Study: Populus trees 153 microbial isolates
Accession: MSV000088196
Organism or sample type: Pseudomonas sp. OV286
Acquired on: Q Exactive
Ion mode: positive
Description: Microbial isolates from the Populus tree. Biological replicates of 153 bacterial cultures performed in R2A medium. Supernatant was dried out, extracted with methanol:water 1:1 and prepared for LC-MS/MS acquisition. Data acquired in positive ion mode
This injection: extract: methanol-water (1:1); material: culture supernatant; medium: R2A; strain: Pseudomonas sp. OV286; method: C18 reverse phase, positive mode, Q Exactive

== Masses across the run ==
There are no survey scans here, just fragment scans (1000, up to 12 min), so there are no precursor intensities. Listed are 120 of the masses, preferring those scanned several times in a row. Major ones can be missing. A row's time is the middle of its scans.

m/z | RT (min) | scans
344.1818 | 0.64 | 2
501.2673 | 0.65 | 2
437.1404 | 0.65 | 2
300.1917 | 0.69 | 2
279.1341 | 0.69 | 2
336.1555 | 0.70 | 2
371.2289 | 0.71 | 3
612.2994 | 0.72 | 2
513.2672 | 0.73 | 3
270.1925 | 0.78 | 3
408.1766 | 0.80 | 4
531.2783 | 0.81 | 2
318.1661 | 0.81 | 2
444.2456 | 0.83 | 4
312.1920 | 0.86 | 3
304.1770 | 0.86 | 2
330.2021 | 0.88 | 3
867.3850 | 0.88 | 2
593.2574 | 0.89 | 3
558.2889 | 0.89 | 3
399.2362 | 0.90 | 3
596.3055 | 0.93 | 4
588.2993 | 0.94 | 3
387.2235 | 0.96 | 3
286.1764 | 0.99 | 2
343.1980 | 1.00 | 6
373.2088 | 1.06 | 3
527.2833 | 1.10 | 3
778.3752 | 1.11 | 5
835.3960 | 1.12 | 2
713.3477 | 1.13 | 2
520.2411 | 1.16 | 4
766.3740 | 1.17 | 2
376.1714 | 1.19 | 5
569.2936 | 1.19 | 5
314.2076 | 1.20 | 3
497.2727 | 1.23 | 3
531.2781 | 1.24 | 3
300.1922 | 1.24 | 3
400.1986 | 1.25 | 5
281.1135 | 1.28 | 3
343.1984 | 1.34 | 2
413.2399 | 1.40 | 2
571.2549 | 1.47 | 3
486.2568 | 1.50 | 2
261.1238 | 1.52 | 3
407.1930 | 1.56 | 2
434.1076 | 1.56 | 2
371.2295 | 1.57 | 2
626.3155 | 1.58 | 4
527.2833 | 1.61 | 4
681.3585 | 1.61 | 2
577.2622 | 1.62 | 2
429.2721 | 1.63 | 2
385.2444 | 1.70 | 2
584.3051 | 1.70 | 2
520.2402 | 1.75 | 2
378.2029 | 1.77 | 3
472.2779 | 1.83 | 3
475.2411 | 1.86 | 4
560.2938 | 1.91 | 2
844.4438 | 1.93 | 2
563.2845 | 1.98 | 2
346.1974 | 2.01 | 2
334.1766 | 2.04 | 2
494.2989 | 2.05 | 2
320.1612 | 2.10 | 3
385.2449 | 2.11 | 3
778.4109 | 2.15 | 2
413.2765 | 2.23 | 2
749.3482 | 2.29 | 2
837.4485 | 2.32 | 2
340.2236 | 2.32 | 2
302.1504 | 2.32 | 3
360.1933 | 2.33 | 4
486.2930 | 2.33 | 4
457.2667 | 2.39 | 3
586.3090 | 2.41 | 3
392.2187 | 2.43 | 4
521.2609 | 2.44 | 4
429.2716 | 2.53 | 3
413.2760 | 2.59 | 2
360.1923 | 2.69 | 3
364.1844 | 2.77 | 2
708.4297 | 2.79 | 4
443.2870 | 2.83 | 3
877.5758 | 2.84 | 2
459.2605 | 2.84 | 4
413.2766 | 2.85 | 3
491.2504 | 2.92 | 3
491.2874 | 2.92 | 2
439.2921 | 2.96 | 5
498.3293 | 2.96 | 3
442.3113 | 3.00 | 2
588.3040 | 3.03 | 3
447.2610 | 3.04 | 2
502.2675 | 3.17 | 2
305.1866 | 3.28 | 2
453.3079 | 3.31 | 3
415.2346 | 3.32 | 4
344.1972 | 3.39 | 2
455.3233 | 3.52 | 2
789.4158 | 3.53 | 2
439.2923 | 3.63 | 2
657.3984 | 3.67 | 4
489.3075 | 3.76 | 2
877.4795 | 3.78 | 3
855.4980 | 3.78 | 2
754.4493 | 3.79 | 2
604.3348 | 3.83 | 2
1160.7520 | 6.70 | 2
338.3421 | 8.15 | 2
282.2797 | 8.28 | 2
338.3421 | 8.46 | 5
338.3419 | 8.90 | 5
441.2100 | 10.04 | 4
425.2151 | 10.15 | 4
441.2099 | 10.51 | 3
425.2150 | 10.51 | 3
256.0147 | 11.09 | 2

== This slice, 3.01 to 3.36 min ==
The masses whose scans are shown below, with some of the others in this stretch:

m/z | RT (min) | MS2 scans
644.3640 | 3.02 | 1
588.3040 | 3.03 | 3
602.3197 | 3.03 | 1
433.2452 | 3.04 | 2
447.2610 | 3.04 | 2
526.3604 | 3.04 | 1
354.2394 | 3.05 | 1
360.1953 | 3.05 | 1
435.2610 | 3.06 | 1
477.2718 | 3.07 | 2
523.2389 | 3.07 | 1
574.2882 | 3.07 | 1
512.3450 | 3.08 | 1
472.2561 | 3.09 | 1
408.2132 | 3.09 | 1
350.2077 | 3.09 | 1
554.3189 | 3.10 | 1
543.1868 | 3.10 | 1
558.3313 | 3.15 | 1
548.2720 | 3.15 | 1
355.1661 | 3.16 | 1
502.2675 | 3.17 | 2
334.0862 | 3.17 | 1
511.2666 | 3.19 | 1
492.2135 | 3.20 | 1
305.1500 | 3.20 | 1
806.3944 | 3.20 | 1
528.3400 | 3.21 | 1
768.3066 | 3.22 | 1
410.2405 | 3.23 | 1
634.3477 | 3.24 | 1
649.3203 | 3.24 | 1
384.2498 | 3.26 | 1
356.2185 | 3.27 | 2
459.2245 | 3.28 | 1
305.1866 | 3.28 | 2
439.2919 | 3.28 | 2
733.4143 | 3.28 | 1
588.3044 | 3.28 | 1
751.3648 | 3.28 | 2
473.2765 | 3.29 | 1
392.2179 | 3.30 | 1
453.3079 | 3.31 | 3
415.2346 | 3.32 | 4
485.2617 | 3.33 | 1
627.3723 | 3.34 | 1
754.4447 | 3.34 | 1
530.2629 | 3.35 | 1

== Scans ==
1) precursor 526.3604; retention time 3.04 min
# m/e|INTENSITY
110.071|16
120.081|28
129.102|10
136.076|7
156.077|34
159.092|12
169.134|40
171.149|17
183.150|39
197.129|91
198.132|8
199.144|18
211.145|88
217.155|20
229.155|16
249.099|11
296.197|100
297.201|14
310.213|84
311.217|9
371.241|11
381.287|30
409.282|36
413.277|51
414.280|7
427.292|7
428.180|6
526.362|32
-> Ion C26H48N5O6+, likely [M+H]+ of C26H47N5O6; structure open. Estimated probability 0.70.
Peaks:
110.071 C5H8N3+
136.076 C8H10NO+
156.077 C6H10N3O2+
159.092 C10H11N2+
169.134 C9H17N2O+
171.149 C9H19N2O+
183.150 C10H19N2O+
197.129 C10H17N2O2+
199.144 C10H19N2O2+
211.145 C11H19N2O2+
217.155 C10H21N2O3+
229.155 C11H21N2O3+
249.099 C11H13N4O3+
296.197 C15H26N3O3+
310.213 C16H28N3O3+
371.241 C18H33N3O5+•
381.287 C20H37N4O3+
409.282 C21H37N4O4+
413.277 C20H37N4O5+
427.292 C21H39N4O5+ (loss of C5H9NO)
526.362 C26H48N5O6+ (precursor)

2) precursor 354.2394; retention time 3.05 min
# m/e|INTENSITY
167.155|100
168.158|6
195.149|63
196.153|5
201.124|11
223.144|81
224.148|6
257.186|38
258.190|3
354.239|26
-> Ion C18H32N3O4+, likely [M+H]+ of C18H31N3O4; structure open. Estimated probability 0.92.
Peaks:
167.155 C10H19N2+
195.149 C11H19N2O+
201.124 C9H17N2O3+
223.144 C12H19N2O2+
257.186 C13H25N2O3+ (loss of C5H7NO)
354.239 C18H32N3O4+ (precursor)

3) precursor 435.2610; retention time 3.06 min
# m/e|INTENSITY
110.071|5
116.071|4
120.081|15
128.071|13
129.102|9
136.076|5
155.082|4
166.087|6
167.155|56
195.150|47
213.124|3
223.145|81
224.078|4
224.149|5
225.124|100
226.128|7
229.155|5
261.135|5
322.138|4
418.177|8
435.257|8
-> Ion C22H35N4O5+, likely [M+H]+ of C22H34N4O5; structure open. Estimated probability 0.80.
Peaks:
110.071 C5H8N3+
116.071 C5H10NO2+
128.071 C6H10NO2+
136.076 C8H10NO+
166.087 C9H12NO2+
167.155 C10H19N2+
195.150 C11H19N2O+
223.145 C12H19N2O2+
225.124 C11H17N2O3+
229.155 C11H21N2O3+
261.135 C13H17N4O2+
435.257 C22H35N4O5+ (precursor)

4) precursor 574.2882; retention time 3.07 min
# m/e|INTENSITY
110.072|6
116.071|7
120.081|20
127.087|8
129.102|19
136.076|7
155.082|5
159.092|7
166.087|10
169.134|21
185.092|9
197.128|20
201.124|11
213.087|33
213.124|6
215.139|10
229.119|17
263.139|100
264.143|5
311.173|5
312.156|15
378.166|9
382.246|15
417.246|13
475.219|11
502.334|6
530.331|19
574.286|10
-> Small ions: 169.134 C9H17N2O+, 166.087 C9H12NO2+, 159.092 C10H11N2+, 155.082 C7H11N2O2+, 136.076 C8H10NO+, 127.087 C6H11N2O+, 116.071 C5H10NO2+, 110.072 C5H8N3+. Candidate ion formulas, none certain: C28H40N5O8+ 0.08. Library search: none.

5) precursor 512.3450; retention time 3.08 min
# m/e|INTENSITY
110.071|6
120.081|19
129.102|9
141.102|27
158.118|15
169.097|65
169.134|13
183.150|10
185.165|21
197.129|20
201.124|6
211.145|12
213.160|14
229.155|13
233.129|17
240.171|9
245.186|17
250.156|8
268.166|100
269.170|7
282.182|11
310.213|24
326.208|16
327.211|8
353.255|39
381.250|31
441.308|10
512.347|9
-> Ion C25H46N5O6+, likely [M+H]+ of C25H45N5O6; structure open. Estimated probability 0.97. Likely class: Polypeptides.
Peaks:
110.071 C5H8N3+
141.102 C7H13N2O+
158.118 C8H16NO2+
169.097 C8H13N2O2+
169.134 C9H17N2O+
183.150 C10H19N2O+
185.165 C10H21N2O+
197.129 C10H17N2O2+
201.124 C9H17N2O3+
211.145 C11H19N2O2+
213.160 C11H21N2O2+
229.155 C11H21N2O3+
233.129 C13H17N2O2+
240.171 C12H22N3O2+
245.186 C12H25N2O3+
250.156 C13H20N3O2+
268.166 C13H22N3O3+
282.182 C14H24N3O3+
310.213 C16H28N3O3+
326.208 C16H28N3O4+
353.255 C18H33N4O3+
381.250 C19H33N4O4+
441.308 C22H41N4O5+ (loss of C3H5NO)
512.347 C25H46N5O6+ (precursor)

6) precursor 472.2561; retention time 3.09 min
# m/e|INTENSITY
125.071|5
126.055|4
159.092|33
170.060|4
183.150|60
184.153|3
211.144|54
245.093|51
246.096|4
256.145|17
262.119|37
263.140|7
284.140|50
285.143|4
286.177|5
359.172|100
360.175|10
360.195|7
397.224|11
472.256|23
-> Ion C24H34N5O5+, likely [M+H]+ of C24H33N5O5; structure open. Estimated probability 0.99. Likely class: Polypeptides.
Ranked candidates for C24H33N5O5 [M+H]+:
0.05 CC(C)CC(N)C(=O)N1CCCC1C(=O)NC(Cc1c[nH]c2ccccc12)C(=O)NCC(=O)O (in silico)
0.05 CCC(C)C(N)C(=O)N1CCCC1C(=O)NC(Cc1c[nH]c2ccccc12)C(=O)NCC(=O)O (in silico)
0.90 none of these
Peaks:
125.071 C6H9N2O+
159.092 C10H11N2+
183.150 C10H19N2O+
211.144 C11H19N2O2+
245.093 C13H13N2O3+
256.145 C15H18N3O+
262.119 C13H16N3O3+
263.140 C14H19N2O3+
284.140 C16H18N3O2+
286.177 C13H24N3O4+
359.172 C18H23N4O4+
397.224 C22H29N4O3+ (loss of C2H5NO2)
472.256 C24H34N5O5+ (precursor)

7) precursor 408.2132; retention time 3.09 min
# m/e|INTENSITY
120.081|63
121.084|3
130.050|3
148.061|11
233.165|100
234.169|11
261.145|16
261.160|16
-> Tentatively Phe-Leu-Glu, CC(C)CC(NC(=O)C(N)Cc1ccccc1)C(=O)NC(CCC(=O)O)C(=O)O or a related isomer (C20H29N3O6, [M+H]+). Estimated probability 0.53. Likely class: Polypeptides.
Ranked candidates for C20H29N3O6 [M+H]+:
0.15 Phe-Leu-Glu, CC(C)CC(NC(=O)C(N)Cc1ccccc1)C(=O)NC(CCC(=O)O)C(=O)O
0.11 Phe-Ile-Glu, CCC(C)C(NC(=O)C(N)Cc1ccccc1)C(=O)NC(CCC(=O)O)C(=O)O
0.03 Ile-Phe-Glu, CCC(C)C(N)C(=O)NC(Cc1ccccc1)C(=O)NC(CCC(=O)O)C(=O)O
0.71 none of these
Peaks:
148.061 C5H10NO4+
233.165 C14H21N2O+
261.145 C11H21N2O5+
261.160 C15H21N2O2+

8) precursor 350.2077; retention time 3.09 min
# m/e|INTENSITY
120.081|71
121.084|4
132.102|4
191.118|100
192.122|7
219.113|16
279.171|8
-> Ion formula C18H28N3O4+; adduct and structure open. Possibly formed in the source. Estimated probability 1.00.
Peaks:
132.102 C6H14NO2+
191.118 C11H15N2O+
219.113 C12H15N2O2+
279.171 C15H23N2O3+ (loss of C3H5NO)

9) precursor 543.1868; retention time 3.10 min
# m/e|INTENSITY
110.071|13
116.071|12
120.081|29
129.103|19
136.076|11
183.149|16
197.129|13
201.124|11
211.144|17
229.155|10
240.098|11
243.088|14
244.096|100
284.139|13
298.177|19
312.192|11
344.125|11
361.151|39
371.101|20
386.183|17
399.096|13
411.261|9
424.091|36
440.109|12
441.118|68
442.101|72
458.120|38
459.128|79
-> Small ions: 136.076 C8H10NO+, 116.071 C5H10NO2+, 110.071 C5H8N3+. No formula scored well. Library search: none.

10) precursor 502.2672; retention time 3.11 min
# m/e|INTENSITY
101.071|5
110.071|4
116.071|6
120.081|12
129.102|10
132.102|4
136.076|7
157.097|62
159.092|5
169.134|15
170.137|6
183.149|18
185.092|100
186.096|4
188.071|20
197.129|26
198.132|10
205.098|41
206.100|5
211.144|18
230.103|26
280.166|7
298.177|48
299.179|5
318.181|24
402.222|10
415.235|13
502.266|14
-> Best ion formula, uncertain: C25H36N5O6+. This scan alone may not settle the call. Estimated probability 0.64.
Peaks:
101.071 C4H9N2O+
110.071 C5H8N3+
116.071 C5H10NO2+
132.102 C6H14NO2+
136.076 C8H10NO+
157.097 C7H13N2O2+
159.092 C10H11N2+
169.134 C9H17N2O+
183.149 C10H19N2O+
185.092 C8H13N2O3+
188.071 C11H10NO2+
197.129 C10H17N2O2+
205.098 C11H13N2O2+
211.144 C11H19N2O2+
230.103 C10H16NO5+
280.166 C14H22N3O3+
298.177 C14H24N3O4+
318.181 C17H24N3O3+
415.235 C22H31N4O4+ (loss of C3H5NO2)
502.266 C25H36N5O6+ (precursor)

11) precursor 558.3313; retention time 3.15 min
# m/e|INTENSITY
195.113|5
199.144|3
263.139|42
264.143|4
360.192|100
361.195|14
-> [M+H]+ of C29H43N5O6; probably CC(C)C(N)C(=O)NC(C(=O)N1CCCC1C(=O)N1CCCC1C(=O)NC(Cc1ccccc1)C(=O)O)C(C)C or a near isomer. Estimated probability 0.78. Likely class: Polypeptides.
Peaks:
195.113 C10H15N2O2+
263.139 C14H19N2O3+
360.192 C19H26N3O4+

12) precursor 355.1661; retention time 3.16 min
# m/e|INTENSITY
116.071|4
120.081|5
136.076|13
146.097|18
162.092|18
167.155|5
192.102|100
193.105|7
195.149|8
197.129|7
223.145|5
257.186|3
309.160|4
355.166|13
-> Candidate ion formulas, none certain: C20H23N2O4+ 0.75. If right, neutral C20H22N2O4, [M+H]+. Under C20H23N2O4+: fragment formulas: 223.145 C12H19N2O2+, 197.129 C10H17N2O2+, 192.102 C11H14NO2+, 162.092 C10H12NO+, 146.097 C10H12N+, 136.076 C8H10NO+, 116.071 C5H10NO2+. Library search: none.

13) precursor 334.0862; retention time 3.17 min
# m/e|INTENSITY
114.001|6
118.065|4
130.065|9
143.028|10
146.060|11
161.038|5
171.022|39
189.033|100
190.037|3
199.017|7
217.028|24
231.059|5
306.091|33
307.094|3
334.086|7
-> Ion C15H16N3O4S+, likely [M+H]+ of C15H15N3O4S; structure open. Estimated probability 0.88. Likely class: Carboxylic acids and derivatives.
Ranked candidates for C15H15N3O4S [M+H]+:
0.15 O=C(O)CNC(=O)C1CSC(c2c[nH]c3ccccc23)C(=O)N1 (in silico)
0.03 O=CN1C(C(=O)NCC(=O)O)CSC1c1c[nH]c2ccccc12 (in silico)
0.82 none of these
Peaks:
114.001 C4H4NOS+
118.065 C8H8N+
130.065 C9H8N+
143.028 C5H7N2OS+
146.060 C9H8NO+
199.017 C7H7N2O3S+
217.028 C7H9N2O4S+
231.059 C12H11N2OS+
306.091 C14H16N3O3S+ (loss of CO)
334.086 C15H16N3O4S+ (precursor)

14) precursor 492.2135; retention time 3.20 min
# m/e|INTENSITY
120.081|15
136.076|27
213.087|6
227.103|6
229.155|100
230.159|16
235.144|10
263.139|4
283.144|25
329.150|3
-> Tentatively Tyr-Phe-Tyr, NC(Cc1ccc(O)cc1)C(=O)NC(Cc1ccccc1)C(=O)NC(Cc1ccc(O)cc1)C(=O)O or a related isomer (C27H29N3O6, [M+H]+). Estimated probability 0.52. Likely class: Polypeptides.
Ranked candidates for C27H29N3O6 [M+H]+:
0.27 Tyr-Phe-Tyr, NC(Cc1ccc(O)cc1)C(=O)NC(Cc1ccccc1)C(=O)NC(Cc1ccc(O)cc1)C(=O)O
0.09 Phe-Tyr-Tyr, NC(Cc1ccccc1)C(=O)NC(Cc1ccc(O)cc1)C(=O)NC(Cc1ccc(O)cc1)C(=O)O
0.64 none of these
Peaks:
136.076 C8H10NO+
213.087 C9H13N2O4+
227.103 C10H15N2O4+
229.155 C11H21N2O3+
235.144 C13H19N2O2+
263.139 C14H19N2O3+
283.144 C17H19N2O2+

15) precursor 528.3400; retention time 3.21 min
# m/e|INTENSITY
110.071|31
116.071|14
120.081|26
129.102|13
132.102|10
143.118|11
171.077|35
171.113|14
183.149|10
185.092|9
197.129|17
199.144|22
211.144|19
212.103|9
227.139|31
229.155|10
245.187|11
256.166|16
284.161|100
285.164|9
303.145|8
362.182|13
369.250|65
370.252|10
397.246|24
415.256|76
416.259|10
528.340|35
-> Best ion formula, uncertain: C25H46N5O7+. Estimated probability 0.79.
Peaks:
110.071 C5H8N3+
116.071 C5H10NO2+
132.102 C6H14NO2+
143.118 C7H15N2O+
171.077 C7H11N2O3+
171.113 C8H15N2O2+
183.149 C10H19N2O+
185.092 C8H13N2O3+
197.129 C10H17N2O2+
199.144 C10H19N2O2+
211.144 C11H19N2O2+
212.103 C9H14N3O3+
227.139 C11H19N2O3+
229.155 C11H21N2O3+
245.187 C12H25N2O3+
256.166 C12H22N3O3+
284.161 C13H22N3O4+
303.145 C14H23O7+
369.250 C18H33N4O4+
397.246 C19H33N4O5+
415.256 C19H35N4O6+
528.340 C25H46N5O7+ (precursor)

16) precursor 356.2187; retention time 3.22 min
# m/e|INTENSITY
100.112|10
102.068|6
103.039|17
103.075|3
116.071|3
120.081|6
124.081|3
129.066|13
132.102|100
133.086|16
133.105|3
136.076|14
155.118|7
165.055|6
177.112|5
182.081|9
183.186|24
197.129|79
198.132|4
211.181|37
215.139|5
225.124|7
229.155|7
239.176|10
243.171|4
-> Ion C17H30N3O5+, likely [M+H]+ of C17H29N3O5; structure open. This scan alone may not settle the call. Estimated probability 0.76.
Peaks:
100.112 C6H14N+
103.039 C4H7O3+
129.066 C5H9N2O2+
132.102 C6H14NO2+
136.076 C8H10NO+
155.118 C8H15N2O+
165.055 C9H9O3+
182.081 C9H12NO3+
183.186 C11H23N2+
197.129 C10H17N2O2+
211.181 C12H23N2O+
215.139 C10H19N2O3+
225.124 C11H17N2O3+
229.155 C11H21N2O3+
239.176 C13H23N2O2+
243.171 C12H23N2O3+

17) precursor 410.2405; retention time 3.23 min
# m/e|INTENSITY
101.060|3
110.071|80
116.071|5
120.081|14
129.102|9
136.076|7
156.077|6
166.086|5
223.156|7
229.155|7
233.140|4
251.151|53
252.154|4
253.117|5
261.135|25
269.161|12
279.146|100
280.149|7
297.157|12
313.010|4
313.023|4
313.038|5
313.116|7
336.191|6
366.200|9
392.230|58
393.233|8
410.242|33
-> Ion C19H32N5O5+, likely [M+H]+ of C19H31N5O5; structure open. Estimated probability 0.92. Likely class: Polypeptides.
Peaks:
110.071 C5H8N3+
116.071 C5H10NO2+
136.076 C8H10NO+
156.077 C6H10N3O2+
166.086 C9H12NO2+
223.156 C11H19N4O+
229.155 C11H21N2O3+
233.140 C12H17N4O+
251.151 C12H19N4O2+
261.135 C13H17N4O2+
269.161 C12H21N4O3+
279.146 C13H19N4O3+
297.157 C13H21N4O4+
392.230 C19H30N5O4+ (loss of H2O)
410.242 C19H32N5O5+ (precursor)

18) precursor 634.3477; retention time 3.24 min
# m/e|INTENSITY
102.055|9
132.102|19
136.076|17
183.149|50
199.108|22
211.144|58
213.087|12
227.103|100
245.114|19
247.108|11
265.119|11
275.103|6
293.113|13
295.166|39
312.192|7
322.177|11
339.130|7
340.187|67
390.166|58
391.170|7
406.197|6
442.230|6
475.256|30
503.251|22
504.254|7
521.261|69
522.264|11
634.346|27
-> Tentatively CCC(C)C(NC(=O)C(Cc1ccc(O)cc1)NC(=O)C(CC(C)C)NC(=O)C1CCCN1C(=O)C(N)CCC(=O)O)C(=O)O or a related isomer (C31H47N5O9, [M+H]+). Estimated probability 0.51. Likely class: Polypeptides.
Peaks:
102.055 C4H8NO2+
132.102 C6H14NO2+
136.076 C8H10NO+
183.149 C10H19N2O+
199.108 C9H15N2O3+
211.144 C11H19N2O2+
213.087 C9H13N2O4+
227.103 C10H15N2O4+
245.114 C10H17N2O5+
247.108 C13H15N2O3+
265.119 C13H17N2O4+
275.103 C14H15N2O4+
293.113 C14H17N2O5+
295.166 C15H23N2O4+
312.192 C15H26N3O4+
322.177 C16H24N3O4+
339.130 C14H19N4O6+
340.187 C16H26N3O5+
390.166 C19H24N3O6+
406.197 C20H28N3O6+
442.230 C19H32N5O7+
475.256 C24H35N4O6+
503.251 C25H35N4O7+
521.261 C25H37N4O8+
634.346 C31H48N5O9+ (precursor)

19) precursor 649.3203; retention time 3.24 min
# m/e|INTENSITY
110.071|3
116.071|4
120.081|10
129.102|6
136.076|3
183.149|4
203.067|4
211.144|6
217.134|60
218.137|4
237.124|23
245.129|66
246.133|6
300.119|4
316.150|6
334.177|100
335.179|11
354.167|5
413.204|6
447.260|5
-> Best ion formula, uncertain: C30H45N6O10+. Estimated probability 0.57.
Peaks:
203.067 C7H11N2O5+
211.144 C11H19N2O2+
217.134 C13H17N2O+
237.124 C12H17N2O3+
245.129 C14H17N2O2+
300.119 C12H18N3O6+
316.150 C13H22N3O6+
334.177 C17H24N3O4+
354.167 C16H24N3O6+
413.204 C18H29N4O7+

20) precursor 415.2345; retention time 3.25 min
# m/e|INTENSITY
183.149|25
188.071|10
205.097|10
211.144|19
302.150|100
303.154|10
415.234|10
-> Ion C22H31N4O4+, likely [M+H]+ of C22H30N4O4; structure open. Estimated probability 1.00. Likely class: Carboxylic acids and derivatives.
Ranked candidates for C22H30N4O4 [M+H]+:
0.11 CC(C)CC(N)C(=O)N1CCCC1C(=O)NC(Cc1c[nH]c2ccccc12)C(=O)O
0.06 CCC(C)C(N)C(=O)N1CCCC1C(=O)NC(Cc1c[nH]c2ccccc12)C(=O)O
0.83 none of these
Peaks:
183.149 C10H19N2O+
188.071 C11H10NO2+
205.097 C11H13N2O2+
211.144 C11H19N2O2+
302.150 C16H20N3O3+
415.234 C22H31N4O4+ (precursor)

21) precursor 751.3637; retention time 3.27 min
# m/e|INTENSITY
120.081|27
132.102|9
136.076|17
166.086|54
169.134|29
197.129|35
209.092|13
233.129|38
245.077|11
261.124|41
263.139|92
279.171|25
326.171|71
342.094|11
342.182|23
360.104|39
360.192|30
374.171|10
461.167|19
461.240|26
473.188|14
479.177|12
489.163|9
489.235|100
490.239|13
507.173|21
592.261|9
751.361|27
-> [M+H]+ of C38H50N6O10; probably CC(C)C(NC(=O)C1CCCN1C(=O)C(N)Cc1ccc(O)cc1)C(=O)NC(CCC(=O)O)C(=O)N1CCCC1C(=O)NC(Cc1ccccc1)C(=O)O or a near isomer. Estimated probability 0.76. Likely class: Carboxylic acids and derivatives.
Peaks:
132.102 C6H14NO2+
136.076 C8H10NO+
166.086 C9H12NO2+
169.134 C9H17N2O+
197.129 C10H17N2O2+
209.092 C10H13N2O3+
233.129 C13H17N2O2+
245.077 C9H13N2O6+
261.124 C14H17N2O3+
263.139 C14H19N2O3+
279.171 C15H23N2O3+
326.171 C15H24N3O5+
342.094 C13H16N3O8+
342.182 C19H24N3O3+
360.104 C13H18N3O9+
360.192 C19H26N3O4+
374.171 C19H24N3O5+
461.167 C21H25N4O8+
473.188 C19H29N4O10+
479.177 C21H27N4O9+
489.235 C24H33N4O7+
507.173 C22H27N4O10+
592.261 C27H38N5O10+
751.361 C38H51N6O10+ (precursor)

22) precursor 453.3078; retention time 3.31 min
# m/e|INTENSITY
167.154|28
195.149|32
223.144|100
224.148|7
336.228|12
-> Ion C23H41N4O5+, likely [M+H]+ of C23H40N4O5; structure open. Estimated probability 0.73.
Peaks:
167.154 C10H19N2+
195.149 C11H19N2O+
223.144 C12H19N2O2+
336.228 C18H30N3O3+

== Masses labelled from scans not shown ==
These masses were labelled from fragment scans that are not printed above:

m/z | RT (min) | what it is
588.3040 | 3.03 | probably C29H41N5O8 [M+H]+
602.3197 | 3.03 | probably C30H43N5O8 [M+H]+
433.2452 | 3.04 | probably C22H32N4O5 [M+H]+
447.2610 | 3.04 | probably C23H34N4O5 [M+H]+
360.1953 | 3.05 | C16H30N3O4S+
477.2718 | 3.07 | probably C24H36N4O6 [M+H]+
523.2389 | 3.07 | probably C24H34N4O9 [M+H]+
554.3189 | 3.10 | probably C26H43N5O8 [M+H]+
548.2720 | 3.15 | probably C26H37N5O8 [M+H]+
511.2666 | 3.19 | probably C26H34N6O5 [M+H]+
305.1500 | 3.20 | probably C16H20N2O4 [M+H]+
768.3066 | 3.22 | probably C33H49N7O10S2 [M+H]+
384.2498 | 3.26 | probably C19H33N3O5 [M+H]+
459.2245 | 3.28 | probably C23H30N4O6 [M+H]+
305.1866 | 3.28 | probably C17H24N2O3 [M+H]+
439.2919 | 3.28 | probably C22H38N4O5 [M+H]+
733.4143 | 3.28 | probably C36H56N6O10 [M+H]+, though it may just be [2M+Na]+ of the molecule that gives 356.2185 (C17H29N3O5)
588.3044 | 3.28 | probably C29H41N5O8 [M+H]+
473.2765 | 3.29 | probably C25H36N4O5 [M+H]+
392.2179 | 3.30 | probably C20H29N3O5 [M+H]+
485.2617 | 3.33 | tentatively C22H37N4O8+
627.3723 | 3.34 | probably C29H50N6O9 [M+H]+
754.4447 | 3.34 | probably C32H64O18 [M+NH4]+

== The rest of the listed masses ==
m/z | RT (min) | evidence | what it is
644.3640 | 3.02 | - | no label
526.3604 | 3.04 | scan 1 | probably C26H47N5O6 [M+H]+
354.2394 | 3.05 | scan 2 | probably C18H31N3O4 [M+H]+
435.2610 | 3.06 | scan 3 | probably C22H34N4O5 [M+H]+
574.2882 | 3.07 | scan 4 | no label
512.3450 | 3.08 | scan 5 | probably C25H45N5O6 [M+H]+
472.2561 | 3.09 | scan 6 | probably C24H33N5O5 [M+H]+
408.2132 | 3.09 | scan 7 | tentatively Phe-Leu-Glu or an isomer, C20H29N3O6 [M+H]+
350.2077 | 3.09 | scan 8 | C18H28N3O4+
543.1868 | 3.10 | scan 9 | no label
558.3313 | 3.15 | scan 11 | likely CC(C)C(N)C(=O)NC(C(=O)N1CCCC1C(=O)N1CCCC1C(=O)NC(Cc1ccccc1)C(=O)O)C(C)C or an isomer, C29H43N5O6 [M+H]+
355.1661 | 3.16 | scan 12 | no label
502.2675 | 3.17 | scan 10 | tentatively C25H36N5O6+
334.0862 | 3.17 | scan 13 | probably C15H15N3O4S [M+H]+
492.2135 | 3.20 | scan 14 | tentatively Tyr-Phe-Tyr or an isomer, C27H29N3O6 [M+H]+
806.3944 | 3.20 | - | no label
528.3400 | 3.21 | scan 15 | tentatively C25H46N5O7+
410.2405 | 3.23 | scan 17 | probably C19H31N5O5 [M+H]+
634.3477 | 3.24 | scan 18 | tentatively CCC(C)C(NC(=O)C(Cc1ccc(O)cc1)NC(=O)C(CC(C)C)NC(=O)C1CCCN1C(=O)C(N)CCC(=O)O)C(=O)O or an isomer, C31H47N5O9 [M+H]+
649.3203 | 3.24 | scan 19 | tentatively C30H45N6O10+
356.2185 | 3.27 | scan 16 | probably C17H29N3O5 [M+H]+
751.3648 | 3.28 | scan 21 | likely CC(C)C(NC(=O)C1CCCN1C(=O)C(N)Cc1ccc(O)cc1)C(=O)NC(CCC(=O)O)C(=O)N1CCCC1C(=O)NC(Cc1ccccc1)C(=O)O or an isomer, C38H50N6O10 [M+H]+
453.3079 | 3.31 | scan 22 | probably C23H40N4O5 [M+H]+
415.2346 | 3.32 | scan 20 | probably C22H30N4O4 [M+H]+
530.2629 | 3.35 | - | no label